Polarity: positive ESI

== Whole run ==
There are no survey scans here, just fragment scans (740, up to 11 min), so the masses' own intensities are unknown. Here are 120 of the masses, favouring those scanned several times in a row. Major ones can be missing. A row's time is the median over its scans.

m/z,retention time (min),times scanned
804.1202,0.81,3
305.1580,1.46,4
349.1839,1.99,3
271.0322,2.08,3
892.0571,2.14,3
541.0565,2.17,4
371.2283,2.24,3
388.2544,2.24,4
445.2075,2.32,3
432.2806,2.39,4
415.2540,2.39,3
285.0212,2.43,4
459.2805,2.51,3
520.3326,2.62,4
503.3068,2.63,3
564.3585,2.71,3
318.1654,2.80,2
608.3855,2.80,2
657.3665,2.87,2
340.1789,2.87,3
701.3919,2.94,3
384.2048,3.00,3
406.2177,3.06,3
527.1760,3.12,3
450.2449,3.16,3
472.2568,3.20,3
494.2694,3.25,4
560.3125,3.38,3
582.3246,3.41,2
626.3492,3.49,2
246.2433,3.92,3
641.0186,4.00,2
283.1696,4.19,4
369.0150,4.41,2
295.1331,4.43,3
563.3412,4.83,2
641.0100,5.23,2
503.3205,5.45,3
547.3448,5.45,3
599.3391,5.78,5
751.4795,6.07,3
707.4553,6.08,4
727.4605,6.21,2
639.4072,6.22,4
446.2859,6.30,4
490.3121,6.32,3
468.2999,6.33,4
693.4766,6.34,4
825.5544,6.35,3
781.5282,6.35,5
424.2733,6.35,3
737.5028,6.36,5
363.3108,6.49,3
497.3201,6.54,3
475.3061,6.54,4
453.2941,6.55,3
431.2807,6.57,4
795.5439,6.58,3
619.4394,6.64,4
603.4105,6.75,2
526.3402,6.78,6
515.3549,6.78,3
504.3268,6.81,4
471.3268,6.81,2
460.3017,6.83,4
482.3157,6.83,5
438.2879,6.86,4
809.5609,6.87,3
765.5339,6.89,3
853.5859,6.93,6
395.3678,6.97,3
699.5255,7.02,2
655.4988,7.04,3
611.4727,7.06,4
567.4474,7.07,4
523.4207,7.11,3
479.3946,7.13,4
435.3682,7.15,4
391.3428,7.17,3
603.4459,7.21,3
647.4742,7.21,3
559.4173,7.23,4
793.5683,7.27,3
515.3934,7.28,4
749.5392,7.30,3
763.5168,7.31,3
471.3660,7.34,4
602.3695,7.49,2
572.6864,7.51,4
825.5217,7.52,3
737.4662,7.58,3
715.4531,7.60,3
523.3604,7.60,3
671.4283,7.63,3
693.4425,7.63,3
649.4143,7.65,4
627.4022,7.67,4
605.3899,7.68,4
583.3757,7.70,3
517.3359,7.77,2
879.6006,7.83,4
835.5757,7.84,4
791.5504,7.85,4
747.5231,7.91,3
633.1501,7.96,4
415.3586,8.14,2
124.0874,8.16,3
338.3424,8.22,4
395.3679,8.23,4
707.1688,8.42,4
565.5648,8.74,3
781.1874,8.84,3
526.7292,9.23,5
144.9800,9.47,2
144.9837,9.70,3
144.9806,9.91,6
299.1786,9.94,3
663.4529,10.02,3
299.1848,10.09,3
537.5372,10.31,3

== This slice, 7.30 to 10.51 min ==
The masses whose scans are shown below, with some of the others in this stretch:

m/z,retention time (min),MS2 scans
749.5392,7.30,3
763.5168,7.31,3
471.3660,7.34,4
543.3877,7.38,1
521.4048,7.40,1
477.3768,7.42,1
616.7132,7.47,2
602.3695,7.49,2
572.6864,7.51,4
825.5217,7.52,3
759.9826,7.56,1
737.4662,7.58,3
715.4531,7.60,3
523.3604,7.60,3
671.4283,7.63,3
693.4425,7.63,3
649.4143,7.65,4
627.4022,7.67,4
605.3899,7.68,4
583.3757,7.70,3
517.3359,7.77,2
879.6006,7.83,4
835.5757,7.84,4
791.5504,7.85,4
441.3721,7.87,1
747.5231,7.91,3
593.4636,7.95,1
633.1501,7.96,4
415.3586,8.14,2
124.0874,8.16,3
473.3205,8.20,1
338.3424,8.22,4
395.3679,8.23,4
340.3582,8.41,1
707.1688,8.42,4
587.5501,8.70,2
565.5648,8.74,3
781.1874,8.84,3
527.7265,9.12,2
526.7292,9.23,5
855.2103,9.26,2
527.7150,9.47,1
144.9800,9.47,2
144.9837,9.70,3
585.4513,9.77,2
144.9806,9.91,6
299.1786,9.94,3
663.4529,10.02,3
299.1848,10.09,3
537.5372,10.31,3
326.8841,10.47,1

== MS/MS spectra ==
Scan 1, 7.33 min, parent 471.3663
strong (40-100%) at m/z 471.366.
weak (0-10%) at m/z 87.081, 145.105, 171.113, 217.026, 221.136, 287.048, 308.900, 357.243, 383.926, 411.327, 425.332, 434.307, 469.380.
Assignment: Tentative composition C27H51O6+. This scan alone may not settle the call.

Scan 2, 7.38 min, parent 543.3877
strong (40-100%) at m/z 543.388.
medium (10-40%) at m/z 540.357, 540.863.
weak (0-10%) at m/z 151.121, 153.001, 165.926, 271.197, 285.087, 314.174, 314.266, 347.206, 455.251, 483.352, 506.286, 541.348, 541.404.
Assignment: Tentative composition C28H56NaO8+. Another ion of the same compound would help confirm this.

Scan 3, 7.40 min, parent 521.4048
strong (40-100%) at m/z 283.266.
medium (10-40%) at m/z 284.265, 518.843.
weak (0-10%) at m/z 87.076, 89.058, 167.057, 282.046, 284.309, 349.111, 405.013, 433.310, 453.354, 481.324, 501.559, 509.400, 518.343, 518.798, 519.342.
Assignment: Tentative composition C28H57O8+. This scan alone may not settle the call. Some main peaks are unassigned, so the spectrum may be mixed.

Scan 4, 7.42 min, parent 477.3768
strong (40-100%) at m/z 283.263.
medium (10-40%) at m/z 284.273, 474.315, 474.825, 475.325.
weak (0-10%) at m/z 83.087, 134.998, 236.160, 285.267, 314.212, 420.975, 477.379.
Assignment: Tentative composition C26H53O7+. This scan alone may not settle the call.

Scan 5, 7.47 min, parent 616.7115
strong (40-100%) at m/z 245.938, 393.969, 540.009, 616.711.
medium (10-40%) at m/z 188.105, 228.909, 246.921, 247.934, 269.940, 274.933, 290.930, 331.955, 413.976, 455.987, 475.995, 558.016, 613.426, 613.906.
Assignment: Reads as inorganic or metal-containing ion.

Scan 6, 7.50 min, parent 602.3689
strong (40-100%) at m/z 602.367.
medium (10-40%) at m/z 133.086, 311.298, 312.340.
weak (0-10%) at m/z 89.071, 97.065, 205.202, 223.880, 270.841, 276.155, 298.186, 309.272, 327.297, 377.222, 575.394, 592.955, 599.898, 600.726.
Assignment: Low-mass fragments fit 133.086 C6H13O3+, 97.065 C6H9O+, 89.071 C3H9N2O+. Often a marker: 133.086 (polyethylene glycol unit); isomers are possible.

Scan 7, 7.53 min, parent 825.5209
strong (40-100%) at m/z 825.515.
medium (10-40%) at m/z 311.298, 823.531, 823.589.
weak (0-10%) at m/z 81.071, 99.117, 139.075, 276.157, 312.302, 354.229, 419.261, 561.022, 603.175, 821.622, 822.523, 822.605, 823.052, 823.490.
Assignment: Low-mass fragments fit 99.117 C7H15+.

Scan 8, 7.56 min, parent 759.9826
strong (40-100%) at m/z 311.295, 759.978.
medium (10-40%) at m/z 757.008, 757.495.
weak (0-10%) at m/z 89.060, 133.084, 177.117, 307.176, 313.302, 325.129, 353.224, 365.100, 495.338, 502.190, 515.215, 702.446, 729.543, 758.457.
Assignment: Low-mass fragments fit 89.060 C4H9O2+. Often a marker: 89.060 (polyethylene glycol unit); isomers are possible.

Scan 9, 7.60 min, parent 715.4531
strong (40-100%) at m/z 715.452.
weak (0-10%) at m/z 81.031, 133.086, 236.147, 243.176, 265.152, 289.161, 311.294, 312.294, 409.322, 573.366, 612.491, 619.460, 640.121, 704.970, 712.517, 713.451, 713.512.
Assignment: Low-mass fragments fit 133.086 C6H13O3+. Often a marker: 133.086 (polyethylene glycol unit); isomers are possible.

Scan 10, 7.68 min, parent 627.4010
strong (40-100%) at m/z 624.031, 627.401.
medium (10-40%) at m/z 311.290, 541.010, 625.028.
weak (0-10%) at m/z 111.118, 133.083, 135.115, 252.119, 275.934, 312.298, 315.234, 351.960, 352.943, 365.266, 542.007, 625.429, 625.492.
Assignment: Not annotated.

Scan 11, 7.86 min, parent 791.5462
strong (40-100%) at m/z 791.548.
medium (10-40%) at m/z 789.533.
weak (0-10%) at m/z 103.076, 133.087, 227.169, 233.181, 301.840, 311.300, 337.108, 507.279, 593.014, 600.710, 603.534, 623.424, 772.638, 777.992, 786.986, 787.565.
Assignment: Tentative composition C40H80NaO13+. Another ion of the same compound would help confirm this.

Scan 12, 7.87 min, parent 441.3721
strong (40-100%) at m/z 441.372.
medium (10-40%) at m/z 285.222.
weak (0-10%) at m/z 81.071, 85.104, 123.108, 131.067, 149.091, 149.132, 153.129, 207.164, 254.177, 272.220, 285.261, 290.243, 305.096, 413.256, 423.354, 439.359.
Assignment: Tentative composition C30H49O2+.

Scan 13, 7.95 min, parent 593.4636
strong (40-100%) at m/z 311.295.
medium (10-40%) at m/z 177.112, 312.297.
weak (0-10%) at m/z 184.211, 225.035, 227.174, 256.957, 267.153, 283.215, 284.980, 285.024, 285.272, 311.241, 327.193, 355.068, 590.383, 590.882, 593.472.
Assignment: Tentative composition C32H65O9+. This scan alone may not settle the call.
Peak formulas, by exact mass: 311.295 = C20H39O2+

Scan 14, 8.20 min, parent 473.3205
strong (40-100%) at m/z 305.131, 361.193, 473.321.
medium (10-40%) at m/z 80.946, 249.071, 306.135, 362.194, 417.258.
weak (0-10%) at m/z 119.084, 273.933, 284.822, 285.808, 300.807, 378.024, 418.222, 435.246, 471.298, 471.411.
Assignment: Losses from the precursor: C4H8 to 417.258. Tentative formulas, best first: C36H41+ 0.08.

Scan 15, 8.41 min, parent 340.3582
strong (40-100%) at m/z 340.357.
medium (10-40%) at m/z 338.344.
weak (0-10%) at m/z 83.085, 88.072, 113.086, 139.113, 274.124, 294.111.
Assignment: Tentative composition C22H46NO+. This scan alone may not settle the call.

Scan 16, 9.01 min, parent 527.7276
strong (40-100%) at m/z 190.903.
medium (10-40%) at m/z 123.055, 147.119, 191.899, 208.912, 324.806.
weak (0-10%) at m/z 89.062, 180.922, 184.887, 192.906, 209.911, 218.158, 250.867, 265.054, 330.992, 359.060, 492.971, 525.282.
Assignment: Reads as inorganic or metal-containing ion.

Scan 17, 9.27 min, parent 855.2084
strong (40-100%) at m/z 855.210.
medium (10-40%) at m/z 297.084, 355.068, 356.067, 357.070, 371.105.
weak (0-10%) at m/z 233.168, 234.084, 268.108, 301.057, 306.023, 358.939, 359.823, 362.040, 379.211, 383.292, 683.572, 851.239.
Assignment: Tentative composition C42H40NaO18+. This scan alone may not settle the call.

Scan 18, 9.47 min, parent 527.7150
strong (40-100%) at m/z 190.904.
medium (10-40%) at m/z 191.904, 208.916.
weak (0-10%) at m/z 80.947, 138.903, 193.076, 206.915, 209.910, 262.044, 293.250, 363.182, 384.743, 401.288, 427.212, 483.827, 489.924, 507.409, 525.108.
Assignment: Reads as inorganic or metal-containing ion.

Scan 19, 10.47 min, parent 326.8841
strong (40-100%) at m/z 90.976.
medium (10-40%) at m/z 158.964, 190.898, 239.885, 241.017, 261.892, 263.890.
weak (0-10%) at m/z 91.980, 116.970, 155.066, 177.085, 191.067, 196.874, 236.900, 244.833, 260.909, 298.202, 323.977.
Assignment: Reads as inorganic or metal-containing ion.

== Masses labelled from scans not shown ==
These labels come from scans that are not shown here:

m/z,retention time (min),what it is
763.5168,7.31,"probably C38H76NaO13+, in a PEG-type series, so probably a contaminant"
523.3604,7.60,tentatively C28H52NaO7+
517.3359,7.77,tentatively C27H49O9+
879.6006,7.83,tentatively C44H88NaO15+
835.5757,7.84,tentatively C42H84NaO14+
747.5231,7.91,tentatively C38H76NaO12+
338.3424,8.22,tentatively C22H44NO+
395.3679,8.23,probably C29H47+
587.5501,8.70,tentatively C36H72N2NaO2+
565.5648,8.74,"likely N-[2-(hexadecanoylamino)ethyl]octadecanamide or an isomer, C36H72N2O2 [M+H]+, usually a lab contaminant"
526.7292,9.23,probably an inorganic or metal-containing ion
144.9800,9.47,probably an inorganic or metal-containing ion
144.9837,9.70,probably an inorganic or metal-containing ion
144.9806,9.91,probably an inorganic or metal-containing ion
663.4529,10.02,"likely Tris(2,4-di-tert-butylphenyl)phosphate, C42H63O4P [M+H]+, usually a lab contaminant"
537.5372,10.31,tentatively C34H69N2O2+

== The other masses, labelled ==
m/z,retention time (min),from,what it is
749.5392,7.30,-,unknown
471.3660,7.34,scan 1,tentatively C27H51O6+
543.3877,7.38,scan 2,tentatively C28H56NaO8+
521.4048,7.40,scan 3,tentatively C28H57O8+ (the spectrum may be mixed)
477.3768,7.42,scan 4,tentatively C26H53O7+
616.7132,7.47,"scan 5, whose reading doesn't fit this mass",unknown
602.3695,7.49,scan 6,unknown
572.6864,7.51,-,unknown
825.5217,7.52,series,"probably an ethoxylated polymer, in a series with steps of C2H4O"
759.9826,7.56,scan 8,unknown
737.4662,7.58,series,"probably an ethoxylated polymer, in a series with steps of C2H4O"
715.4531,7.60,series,"probably an ethoxylated polymer, in a series with steps of C2H4O"
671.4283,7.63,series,"probably an ethoxylated polymer, in a series with steps of C2H4O"
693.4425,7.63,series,"probably an ethoxylated polymer, in a series with steps of C2H4O"
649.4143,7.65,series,"probably an ethoxylated polymer, in a series with steps of C2H4O"
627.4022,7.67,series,"probably an ethoxylated polymer, in a series with steps of C2H4O"
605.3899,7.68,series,"probably an ethoxylated polymer, in a series with steps of C2H4O"
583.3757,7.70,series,"probably an ethoxylated polymer, in a series with steps of C2H4O"
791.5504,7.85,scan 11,tentatively C40H80NaO13+
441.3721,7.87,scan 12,tentatively C30H49O2+
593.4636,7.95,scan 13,tentatively C32H65O9+
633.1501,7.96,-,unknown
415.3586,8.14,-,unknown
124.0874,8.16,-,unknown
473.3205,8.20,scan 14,unknown
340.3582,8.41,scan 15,tentatively C22H46NO+
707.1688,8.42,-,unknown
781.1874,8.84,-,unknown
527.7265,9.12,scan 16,probably an inorganic or metal-containing ion
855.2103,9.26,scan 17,tentatively C42H40NaO18+
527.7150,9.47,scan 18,probably an inorganic or metal-containing ion
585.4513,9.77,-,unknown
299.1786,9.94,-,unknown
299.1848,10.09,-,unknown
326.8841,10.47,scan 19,probably an inorganic or metal-containing ion